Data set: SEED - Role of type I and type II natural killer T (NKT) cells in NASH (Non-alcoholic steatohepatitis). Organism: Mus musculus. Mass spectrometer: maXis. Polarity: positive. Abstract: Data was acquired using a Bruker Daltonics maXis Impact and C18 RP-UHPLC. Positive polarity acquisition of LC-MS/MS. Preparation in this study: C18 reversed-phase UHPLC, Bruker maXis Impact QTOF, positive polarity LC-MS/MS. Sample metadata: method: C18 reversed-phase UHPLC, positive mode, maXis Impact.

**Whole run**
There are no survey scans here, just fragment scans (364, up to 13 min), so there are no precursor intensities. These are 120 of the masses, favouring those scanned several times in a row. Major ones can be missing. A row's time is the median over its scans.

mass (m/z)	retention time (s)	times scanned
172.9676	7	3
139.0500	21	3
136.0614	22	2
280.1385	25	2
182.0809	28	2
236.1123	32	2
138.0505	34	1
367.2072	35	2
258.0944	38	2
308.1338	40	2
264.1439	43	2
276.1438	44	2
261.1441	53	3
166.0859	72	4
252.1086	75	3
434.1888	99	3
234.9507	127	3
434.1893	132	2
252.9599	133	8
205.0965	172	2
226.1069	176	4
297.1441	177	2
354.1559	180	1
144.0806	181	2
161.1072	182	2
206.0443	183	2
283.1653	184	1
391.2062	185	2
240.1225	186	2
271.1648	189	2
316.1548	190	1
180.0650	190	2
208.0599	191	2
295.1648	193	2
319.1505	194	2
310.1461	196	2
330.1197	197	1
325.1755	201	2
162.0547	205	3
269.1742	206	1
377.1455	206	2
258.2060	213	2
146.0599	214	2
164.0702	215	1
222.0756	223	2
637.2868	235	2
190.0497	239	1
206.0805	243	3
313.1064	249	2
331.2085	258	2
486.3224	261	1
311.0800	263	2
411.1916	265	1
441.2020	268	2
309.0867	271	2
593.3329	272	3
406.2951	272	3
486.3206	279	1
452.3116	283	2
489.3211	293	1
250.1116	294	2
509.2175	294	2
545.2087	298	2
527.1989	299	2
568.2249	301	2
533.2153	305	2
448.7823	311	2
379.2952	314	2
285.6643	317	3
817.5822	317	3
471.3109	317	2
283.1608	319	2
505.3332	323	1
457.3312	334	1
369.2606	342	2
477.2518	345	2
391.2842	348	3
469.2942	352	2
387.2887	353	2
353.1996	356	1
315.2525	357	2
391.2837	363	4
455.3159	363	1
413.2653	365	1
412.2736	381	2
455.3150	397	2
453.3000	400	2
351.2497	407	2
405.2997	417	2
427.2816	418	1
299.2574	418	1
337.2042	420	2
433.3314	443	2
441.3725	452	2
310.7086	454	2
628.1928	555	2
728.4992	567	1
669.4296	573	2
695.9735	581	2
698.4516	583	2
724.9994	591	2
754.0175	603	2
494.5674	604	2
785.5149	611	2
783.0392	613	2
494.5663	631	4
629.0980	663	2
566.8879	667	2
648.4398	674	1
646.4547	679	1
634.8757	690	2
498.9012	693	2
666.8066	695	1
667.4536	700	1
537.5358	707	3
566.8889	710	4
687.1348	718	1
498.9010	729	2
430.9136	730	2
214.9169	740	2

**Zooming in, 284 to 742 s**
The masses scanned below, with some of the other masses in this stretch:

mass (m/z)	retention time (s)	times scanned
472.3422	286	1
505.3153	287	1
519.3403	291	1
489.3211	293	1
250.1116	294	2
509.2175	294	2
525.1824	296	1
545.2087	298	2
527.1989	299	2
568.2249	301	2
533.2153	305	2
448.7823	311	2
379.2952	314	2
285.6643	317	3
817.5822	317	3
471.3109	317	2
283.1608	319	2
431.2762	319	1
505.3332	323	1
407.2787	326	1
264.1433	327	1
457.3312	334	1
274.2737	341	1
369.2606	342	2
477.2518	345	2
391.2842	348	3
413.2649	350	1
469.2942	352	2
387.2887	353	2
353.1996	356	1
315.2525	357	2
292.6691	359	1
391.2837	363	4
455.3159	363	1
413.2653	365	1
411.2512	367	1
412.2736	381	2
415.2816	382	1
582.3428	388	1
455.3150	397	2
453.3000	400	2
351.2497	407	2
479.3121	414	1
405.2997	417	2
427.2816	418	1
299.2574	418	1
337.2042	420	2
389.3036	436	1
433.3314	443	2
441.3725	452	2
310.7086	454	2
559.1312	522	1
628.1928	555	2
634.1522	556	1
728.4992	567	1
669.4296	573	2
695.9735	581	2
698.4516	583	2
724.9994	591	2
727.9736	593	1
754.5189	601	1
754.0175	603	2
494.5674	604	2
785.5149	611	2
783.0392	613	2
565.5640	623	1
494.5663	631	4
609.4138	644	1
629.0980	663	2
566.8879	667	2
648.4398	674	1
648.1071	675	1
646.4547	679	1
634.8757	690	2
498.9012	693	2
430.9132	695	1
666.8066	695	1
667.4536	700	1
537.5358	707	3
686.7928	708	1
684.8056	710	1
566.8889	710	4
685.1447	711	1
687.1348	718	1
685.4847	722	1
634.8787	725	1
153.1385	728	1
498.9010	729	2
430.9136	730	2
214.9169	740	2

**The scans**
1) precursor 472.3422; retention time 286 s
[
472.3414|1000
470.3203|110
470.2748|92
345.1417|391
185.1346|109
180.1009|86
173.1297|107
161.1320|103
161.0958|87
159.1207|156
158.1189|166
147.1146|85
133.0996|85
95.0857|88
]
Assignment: Ion formula probably C29H46NO4+.

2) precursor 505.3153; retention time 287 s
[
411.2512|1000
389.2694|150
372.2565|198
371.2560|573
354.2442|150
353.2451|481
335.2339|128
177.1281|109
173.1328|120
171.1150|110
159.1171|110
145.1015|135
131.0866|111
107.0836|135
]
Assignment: Ion formula probably C29H45O7+.
Annotated peaks: 411.2512 C26H35O4+; 389.2694 C24H37O4+; 371.2560 C24H35O3+; 177.1281 C12H17O+; 173.1328 C13H17+; 159.1171 C12H15+; 145.1015 C11H13+

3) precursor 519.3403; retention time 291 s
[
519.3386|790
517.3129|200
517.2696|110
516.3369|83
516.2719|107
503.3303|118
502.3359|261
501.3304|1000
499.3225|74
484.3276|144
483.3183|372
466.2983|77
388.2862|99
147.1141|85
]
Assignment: Mass differences fit H2O to 501.3304, 2 H2O to 483.3183. Formula: undetermined. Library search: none.

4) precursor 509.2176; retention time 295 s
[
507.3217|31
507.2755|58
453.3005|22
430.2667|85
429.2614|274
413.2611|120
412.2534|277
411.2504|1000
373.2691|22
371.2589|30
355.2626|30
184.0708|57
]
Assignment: C24H38NaO8S+; most likely C24H38O8S as [M+Na]+. No structure assigned. Class: Steroids and steroid derivatives. This scan alone may not settle the call.
Annotated peaks: 429.2614 C24H38NaO5+; 411.2504 C24H36NaO4+

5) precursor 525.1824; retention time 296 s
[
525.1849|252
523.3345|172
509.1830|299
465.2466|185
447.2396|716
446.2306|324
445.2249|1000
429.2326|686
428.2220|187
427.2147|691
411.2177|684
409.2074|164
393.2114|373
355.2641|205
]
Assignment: Mass differences fit SO3 to 445.2249. Formula: undetermined. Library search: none.

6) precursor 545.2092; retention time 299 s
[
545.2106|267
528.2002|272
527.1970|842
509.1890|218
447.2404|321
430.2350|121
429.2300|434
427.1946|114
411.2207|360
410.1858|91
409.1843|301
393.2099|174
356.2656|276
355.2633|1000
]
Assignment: Mass differences fit H2O to 527.1970, 2 H2O to 509.1890. Formula candidates: C23H37N4O7S2+ 0.09. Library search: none.

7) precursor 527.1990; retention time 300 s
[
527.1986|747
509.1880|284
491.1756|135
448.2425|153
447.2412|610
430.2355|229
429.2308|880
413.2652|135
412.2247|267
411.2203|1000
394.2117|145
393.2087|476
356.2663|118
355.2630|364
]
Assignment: Mass differences fit H2O to 509.1880, SO3 to 447.2412. Formula: undetermined. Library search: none.

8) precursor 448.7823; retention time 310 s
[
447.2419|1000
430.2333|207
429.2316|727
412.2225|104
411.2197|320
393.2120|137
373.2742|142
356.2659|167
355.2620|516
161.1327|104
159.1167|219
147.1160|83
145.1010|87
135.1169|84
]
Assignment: Low-mass fragments fit 161.1327 C12H17+, 159.1167 C12H15+, 147.1160 C11H15+, 145.1010 C11H13+, 135.1169 C10H15+. Formula: undetermined. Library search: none.

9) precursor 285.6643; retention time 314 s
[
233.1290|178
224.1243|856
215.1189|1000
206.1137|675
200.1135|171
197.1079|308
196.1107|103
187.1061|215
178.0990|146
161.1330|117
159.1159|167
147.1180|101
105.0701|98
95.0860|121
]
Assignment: Formula: undetermined. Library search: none.

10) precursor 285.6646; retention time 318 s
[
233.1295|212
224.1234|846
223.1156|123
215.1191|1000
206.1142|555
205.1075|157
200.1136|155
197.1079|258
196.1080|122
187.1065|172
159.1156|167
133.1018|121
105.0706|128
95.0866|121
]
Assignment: Formula: undetermined. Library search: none.

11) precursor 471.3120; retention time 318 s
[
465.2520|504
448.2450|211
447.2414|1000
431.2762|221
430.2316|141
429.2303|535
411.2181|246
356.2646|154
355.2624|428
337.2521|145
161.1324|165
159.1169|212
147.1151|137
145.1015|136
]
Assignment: Ion formula probably C29H43O5+. This scan alone may not settle the call. Some main peaks are unassigned, so the spectrum may be mixed.

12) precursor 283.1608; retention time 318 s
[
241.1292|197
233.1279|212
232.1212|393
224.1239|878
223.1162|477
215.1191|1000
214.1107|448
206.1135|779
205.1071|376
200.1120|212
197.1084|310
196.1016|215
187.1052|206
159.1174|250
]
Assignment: Formula: undetermined. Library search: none.

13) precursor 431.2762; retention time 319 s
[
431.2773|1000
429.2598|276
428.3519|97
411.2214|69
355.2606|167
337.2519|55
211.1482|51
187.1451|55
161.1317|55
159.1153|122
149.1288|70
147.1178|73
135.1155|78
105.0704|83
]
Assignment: The ion is C24H40NaO5+.

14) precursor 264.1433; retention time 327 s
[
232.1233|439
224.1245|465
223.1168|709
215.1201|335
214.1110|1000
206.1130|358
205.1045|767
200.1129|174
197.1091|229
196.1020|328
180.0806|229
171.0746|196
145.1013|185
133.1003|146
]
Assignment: Ion formula probably C11H22NO6+. This scan alone may not settle the call. Some main peaks are unassigned, so the spectrum may be mixed.

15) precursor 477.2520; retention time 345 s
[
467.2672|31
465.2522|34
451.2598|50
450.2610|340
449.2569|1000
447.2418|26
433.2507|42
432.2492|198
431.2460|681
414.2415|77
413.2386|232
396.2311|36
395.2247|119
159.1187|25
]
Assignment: Mass differences fit CO to 449.2569, CH2O2 to 431.2460. Formula: undetermined. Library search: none.

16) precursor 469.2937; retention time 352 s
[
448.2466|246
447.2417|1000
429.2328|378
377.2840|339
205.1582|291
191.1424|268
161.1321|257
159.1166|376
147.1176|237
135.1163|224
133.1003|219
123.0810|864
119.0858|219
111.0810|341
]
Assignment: The ion is C29H41O5+.
Annotated peaks: 377.2840 C27H37O+; 205.1582 C14H21O+; 191.1424 C13H19O+; 161.1321 C12H17+; 159.1166 C12H15+; 147.1176 C11H15+; 135.1163 C10H15+; 133.1003 C10H13+; 123.0810 C8H11O+; 119.0858 C9H11+; 111.0810 C7H11O+

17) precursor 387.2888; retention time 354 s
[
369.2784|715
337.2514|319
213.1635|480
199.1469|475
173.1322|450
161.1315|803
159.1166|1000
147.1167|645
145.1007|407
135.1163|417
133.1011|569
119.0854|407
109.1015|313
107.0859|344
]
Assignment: [M+H-2H2O]+ of C25H42O5; probably COC(=O)CCC(C)C1CCC2C3C(O)C(O)C4CC(O)CCC4(C)C3CCC12C or a near isomer.
Ranked candidates: 23% COC(=O)CCC(C)C1CCC2C3C(O)C(O)C4CC(O)CCC4(C)C3CCC12C as [M+H-2H2O]+; 8% COC(=O)CCC(C)C1CCC2C3C(O)CC4(O)CC(O)CCC4(C)C3CCC12C as [M+H-2H2O]+; 4% COC(=O)CCC(C)C1CCC2C3CC(=O)C4CC(O)CCC4(C)C3CCC12C as [M+H-H2O]+; 65% not listed
Annotated peaks: 369.2784 C25H37O2+; 337.2514 C24H33O+; 213.1635 C16H21+; 199.1469 C15H19+; 173.1322 C13H17+; 161.1315 C12H17+; 159.1166 C12H15+; 147.1167 C11H15+; 145.1007 C11H13+; 135.1163 C10H15+; 133.1011 C10H13+; 119.0854 C9H11+; 109.1015 C8H13+; 107.0859 C8H11+

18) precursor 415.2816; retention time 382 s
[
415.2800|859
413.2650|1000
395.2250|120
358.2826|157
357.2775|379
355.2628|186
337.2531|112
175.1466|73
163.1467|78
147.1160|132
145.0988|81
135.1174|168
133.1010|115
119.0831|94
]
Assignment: The ion is C24H40NaO4+.
Annotated peaks: 415.2800 C24H40NaO4+ (precursor); 355.2628 C24H35O2+; 337.2531 C24H33O+; 147.1160 C11H15+; 135.1174 C10H15+; 133.1010 C10H13+

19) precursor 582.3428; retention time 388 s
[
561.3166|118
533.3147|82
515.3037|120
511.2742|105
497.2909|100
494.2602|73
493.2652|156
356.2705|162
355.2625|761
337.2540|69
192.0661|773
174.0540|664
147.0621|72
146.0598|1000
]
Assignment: C34H48NO7+; most likely C34H47NO7 as [M+H]+. No structure assigned. This scan alone may not settle the call.
Ranked candidates for C34H47NO7 [M+H]+: 18% CC(CCC(=O)O)C1CCC2C3C(O)CC4CC(OC(=O)CC5C(=O)Nc6ccccc65)CCC4(C)C3CC(O)C12C (in silico); 82% not listed
Annotated peaks: 515.3037 C33H41NO4+•; 497.2909 C30H41O6+; 356.2705 C24H36O2+•; 355.2625 C24H35O2+; 192.0661 C10H10NO3+; 174.0540 C10H8NO2+; 146.0598 C9H8NO+

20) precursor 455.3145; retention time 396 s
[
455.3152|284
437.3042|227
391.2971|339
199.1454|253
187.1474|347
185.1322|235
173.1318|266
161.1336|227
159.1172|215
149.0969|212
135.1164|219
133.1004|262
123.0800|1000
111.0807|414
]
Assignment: C29H43O4+; most likely C29H42O4 as [M+H]+. No structure assigned.
Annotated peaks: 455.3152 C29H43O4+ (precursor); 437.3042 C29H41O3+; 391.2971 C28H39O+; 187.1474 C14H19+; 185.1322 C14H17+; 173.1318 C13H17+; 159.1172 C12H15+; 135.1164 C10H15+; 133.1004 C10H13+; 123.0800 C8H11O+; 111.0807 C7H11O+

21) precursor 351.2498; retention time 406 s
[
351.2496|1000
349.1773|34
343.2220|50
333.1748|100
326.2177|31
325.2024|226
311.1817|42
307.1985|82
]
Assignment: The ion is C19H36NaO4+. Another ion of the same compound would help confirm this.

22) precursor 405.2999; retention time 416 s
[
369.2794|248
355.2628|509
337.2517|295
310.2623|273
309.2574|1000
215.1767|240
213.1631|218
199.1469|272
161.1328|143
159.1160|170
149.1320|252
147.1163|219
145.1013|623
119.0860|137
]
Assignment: Neutral formula C25H40O4 ([M+H]+); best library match methyl (3alpha)-3-hydroxy-12-oxocholan-24-oate, SMILES C1C(O)CCC2(C)C1CCC1C2CC(=O)C2(C)C(C(C)CCC(=O)OC)CCC12.
Annotated peaks: 369.2794 C25H37O2+; 355.2628 C24H35O2+; 337.2517 C24H33O+; 309.2574 C23H33+; 213.1631 C16H21+; 199.1469 C15H19+; 161.1328 C12H17+; 159.1160 C12H15+; 149.1320 C11H17+; 147.1163 C11H15+; 145.1013 C11H13+; 119.0860 C9H11+

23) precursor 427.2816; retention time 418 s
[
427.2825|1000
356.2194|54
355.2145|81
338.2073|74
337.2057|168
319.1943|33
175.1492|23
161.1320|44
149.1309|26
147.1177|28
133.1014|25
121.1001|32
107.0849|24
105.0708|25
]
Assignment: Comes out with scan 22, and together they fit one molecule, C25H40O4, as [M+H]+ there and [M+Na]+ here. Going by this scan only: Ion formula probably C27H39O4+. This scan alone may not settle the call.

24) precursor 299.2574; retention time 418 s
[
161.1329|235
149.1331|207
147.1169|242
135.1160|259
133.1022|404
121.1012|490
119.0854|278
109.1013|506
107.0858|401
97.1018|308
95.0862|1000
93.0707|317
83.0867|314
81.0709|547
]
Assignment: A weak lead: FA 18:1;O, C18H34O3, [M+H]+.
Annotated peaks: 161.1329 C12H17+; 149.1331 C11H17+; 147.1169 C11H15+; 135.1160 C10H15+; 121.1012 C9H13+; 119.0854 C9H11+; 109.1013 C8H13+; 107.0858 C8H11+; 97.1018 C7H13+; 95.0862 C7H11+; 93.0707 C7H9+

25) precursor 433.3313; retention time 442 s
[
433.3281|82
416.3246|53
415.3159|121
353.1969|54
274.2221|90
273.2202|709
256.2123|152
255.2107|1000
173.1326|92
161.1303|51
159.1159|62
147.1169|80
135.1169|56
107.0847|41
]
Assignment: [M+H]+ of C27H44O4; a weak lead is Barbourgenin, CC1C2C(CC3C4CCC5CC(O)CCC5(C)C4CCC32C)OC12CCC(CO)CO2 or something close to it.
Annotated peaks: 433.3281 C27H45O4+ (precursor); 273.2202 C19H29O+; 255.2107 C19H27+; 173.1326 C13H17+; 159.1159 C12H15+; 147.1169 C11H15+; 135.1169 C10H15+; 107.0847 C8H11+

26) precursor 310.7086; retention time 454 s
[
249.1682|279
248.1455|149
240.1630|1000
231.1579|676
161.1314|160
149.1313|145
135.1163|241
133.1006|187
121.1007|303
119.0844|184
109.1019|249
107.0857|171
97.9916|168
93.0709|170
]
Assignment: Low-mass fragments fit 107.0857 C8H11+. Formula: undetermined. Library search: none.

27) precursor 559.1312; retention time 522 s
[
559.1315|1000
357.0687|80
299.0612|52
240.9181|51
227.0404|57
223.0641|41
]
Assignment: Reads as siloxane background ion.

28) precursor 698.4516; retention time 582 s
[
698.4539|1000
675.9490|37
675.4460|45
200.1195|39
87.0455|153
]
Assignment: Reads as siloxane background ion. This scan alone may not settle the call.

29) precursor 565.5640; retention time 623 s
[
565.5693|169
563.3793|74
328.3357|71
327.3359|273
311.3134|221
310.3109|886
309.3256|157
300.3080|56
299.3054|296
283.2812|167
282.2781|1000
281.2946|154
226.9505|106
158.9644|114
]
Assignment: [M+H]+ of C36H72N2O2; probably N-[2-(hexadecanoylamino)ethyl]octadecanamide, CCCCCCCCCCCCCCCCCC(=O)NCCNC(=O)CCCCCCCCCCCCCCC or a near isomer. Class: Fatty Acyls.
Annotated peaks: 565.5693 C36H73N2O2+ (precursor); 327.3359 C20H43N2O+; 310.3109 C20H40NO+; 309.3256 C20H41N2+; 299.3054 C18H39N2O+; 282.2781 C18H36NO+; 281.2946 C18H37N2+

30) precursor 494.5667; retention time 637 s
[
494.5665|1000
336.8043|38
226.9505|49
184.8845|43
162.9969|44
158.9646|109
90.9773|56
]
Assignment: Ion formula probably C34H72N+. This scan alone may not settle the call.

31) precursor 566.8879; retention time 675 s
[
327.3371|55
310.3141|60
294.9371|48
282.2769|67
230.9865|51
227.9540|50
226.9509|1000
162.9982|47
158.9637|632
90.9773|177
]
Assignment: Reads as salt cluster ion.

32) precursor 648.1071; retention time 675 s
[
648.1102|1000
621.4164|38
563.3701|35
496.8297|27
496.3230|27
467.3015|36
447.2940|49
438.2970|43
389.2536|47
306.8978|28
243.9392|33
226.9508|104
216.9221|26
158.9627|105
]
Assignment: Reads as inorganic or metal-containing ion. This scan alone may not settle the call.

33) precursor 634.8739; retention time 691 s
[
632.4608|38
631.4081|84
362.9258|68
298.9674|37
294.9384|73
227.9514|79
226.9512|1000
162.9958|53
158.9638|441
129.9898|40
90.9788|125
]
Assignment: Reads as salt cluster ion.

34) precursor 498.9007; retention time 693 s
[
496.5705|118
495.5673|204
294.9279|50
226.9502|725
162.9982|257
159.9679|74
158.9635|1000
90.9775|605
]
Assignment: Reads as salt cluster ion.

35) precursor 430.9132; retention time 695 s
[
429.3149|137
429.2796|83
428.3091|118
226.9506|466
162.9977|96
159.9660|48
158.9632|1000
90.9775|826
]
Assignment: Reads as salt cluster ion.

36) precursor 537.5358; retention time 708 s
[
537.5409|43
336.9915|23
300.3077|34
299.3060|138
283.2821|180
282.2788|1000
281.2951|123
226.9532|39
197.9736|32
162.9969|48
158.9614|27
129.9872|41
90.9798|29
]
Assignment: [M+H]+ of C34H68N2O2; a weak lead is N-[2-(hexadecanoylamino)ethyl]hexadecanamide, CCCCCCCCCCCCCCCC(=O)NCCNC(=O)CCCCCCCCCCCCCCC or something close to it. This scan alone may not settle the call.
Annotated peaks: 537.5409 C34H69N2O2+ (precursor); 299.3060 C18H39N2O+; 282.2788 C18H36NO+; 281.2951 C18H37N2+

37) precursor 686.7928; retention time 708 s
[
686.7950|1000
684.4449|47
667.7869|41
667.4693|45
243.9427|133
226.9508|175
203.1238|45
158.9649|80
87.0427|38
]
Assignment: Reads as inorganic or metal-containing ion.

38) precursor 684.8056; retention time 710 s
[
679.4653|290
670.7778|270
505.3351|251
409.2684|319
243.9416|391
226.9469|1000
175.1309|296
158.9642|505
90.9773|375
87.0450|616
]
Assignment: Reads as inorganic or metal-containing ion.

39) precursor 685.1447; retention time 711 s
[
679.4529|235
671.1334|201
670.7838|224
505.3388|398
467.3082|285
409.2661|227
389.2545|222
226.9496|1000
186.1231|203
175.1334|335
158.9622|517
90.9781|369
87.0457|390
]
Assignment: Reads as inorganic or metal-containing ion. This scan alone may not settle the call.

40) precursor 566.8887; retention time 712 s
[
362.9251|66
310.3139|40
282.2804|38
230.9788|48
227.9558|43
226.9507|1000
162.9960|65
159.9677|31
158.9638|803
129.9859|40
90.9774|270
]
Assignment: Reads as salt cluster ion.

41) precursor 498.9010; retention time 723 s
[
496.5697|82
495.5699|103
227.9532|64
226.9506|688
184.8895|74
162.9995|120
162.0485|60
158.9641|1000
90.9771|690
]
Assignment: Reads as salt cluster ion.

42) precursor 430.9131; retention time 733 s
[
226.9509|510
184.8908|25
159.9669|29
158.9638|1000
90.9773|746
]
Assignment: Reads as salt cluster ion.

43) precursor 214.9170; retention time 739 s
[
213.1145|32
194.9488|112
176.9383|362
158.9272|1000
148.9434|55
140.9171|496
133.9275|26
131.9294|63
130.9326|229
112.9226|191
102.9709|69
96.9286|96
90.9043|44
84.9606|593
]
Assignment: Reads as inorganic or metal-containing ion.

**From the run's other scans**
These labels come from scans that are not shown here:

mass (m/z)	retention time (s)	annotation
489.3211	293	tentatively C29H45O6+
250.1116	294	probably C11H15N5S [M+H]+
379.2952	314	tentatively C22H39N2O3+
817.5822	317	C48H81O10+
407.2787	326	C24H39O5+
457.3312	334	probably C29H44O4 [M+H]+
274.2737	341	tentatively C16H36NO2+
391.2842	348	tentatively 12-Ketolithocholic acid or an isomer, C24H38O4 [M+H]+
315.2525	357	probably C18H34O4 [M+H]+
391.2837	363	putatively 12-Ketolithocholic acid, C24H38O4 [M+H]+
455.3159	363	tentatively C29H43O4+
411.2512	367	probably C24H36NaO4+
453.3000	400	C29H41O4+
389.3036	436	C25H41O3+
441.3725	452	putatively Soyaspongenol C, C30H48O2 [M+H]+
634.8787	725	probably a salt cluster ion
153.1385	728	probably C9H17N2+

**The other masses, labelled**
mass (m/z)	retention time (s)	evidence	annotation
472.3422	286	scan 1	tentatively C29H46NO4+
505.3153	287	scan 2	tentatively C29H45O7+
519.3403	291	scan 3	unknown
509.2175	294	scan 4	probably C24H38O8S [M+Na]+
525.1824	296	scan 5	unknown
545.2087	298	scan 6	unknown
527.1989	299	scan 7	unknown
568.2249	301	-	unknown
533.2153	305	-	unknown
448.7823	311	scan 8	unknown
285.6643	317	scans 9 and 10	unknown
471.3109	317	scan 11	tentatively C29H43O5+ (the spectrum may be mixed)
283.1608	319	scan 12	unknown
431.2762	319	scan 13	probably C24H40NaO5+
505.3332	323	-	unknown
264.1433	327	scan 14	tentatively C11H22NO6+ (the spectrum may be mixed)
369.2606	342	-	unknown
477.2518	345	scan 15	unknown
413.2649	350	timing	probably [M+Na]+ of the molecule that gives 391.2842 (tentatively 12-Ketolithocholic acid or an isomer)
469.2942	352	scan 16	C29H41O5+
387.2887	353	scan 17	likely COC(=O)CCC(C)C1CCC2C3C(O)C(O)C4CC(O)CCC4(C)C3CCC12C or an isomer, C25H42O5 [M+H-2H2O]+
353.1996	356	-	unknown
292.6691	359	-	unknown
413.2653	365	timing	probably [M+Na]+ of the molecule that gives 391.2837 (putatively 12-Ketolithocholic acid)
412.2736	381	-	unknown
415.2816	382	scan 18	C24H40NaO4+
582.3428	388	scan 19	probably C34H47NO7 [M+H]+
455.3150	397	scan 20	probably C29H42O4 [M+H]+
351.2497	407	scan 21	probably C19H36NaO4+
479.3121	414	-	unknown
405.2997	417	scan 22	putatively methyl (3alpha)-3-hydroxy-12-oxocholan-24-oate, C25H40O4 [M+H]+
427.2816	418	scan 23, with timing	tentatively C27H39O4+, though it may just be [M+Na]+ of the molecule that gives 405.2997 (C25H40O4)
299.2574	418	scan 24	tentatively FA 18:1;O, C18H34O3 [M+H]+
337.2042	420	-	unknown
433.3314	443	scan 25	tentatively Barbourgenin or an isomer, C27H44O4 [M+H]+
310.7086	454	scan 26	unknown
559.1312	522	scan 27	probably a siloxane background ion
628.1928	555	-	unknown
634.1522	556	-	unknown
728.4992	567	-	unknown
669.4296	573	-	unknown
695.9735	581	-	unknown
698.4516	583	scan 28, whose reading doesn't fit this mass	unknown
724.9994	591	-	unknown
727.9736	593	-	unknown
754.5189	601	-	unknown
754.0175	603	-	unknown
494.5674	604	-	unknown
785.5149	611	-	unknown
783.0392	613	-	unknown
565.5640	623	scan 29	likely N-[2-(hexadecanoylamino)ethyl]octadecanamide or an isomer, C36H72N2O2 [M+H]+, usually a lab contaminant
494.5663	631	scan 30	tentatively C34H72N+
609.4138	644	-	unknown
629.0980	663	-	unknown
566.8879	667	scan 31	probably a salt cluster ion
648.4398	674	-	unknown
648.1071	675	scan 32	probably an inorganic or metal-containing ion
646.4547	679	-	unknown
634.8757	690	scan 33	probably a salt cluster ion
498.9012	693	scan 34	probably a salt cluster ion
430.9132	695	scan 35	probably a salt cluster ion
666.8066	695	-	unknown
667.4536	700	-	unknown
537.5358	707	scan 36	tentatively N-[2-(hexadecanoylamino)ethyl]hexadecanamide or an isomer, C34H68N2O2 [M+H]+, usually a lab contaminant
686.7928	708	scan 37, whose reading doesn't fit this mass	unknown
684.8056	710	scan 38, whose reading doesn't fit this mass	unknown
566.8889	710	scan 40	probably a salt cluster ion
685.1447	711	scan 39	probably an inorganic or metal-containing ion
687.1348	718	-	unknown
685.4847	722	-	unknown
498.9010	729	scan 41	probably a salt cluster ion
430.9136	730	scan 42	probably a salt cluster ion
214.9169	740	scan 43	probably an inorganic or metal-containing ion

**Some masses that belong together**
- At 348 s, 2 masses probably come from one molecule, tentatively 12-Ketolithocholic acid or an isomer (C24H38O4): 391.2842 [M+H]+ and 413.2649 [M+Na]+.
- At 363 s, 2 masses probably come from one molecule, putatively 12-Ketolithocholic acid (C24H38O4): 391.2837 [M+H]+ and 413.2653 [M+Na]+.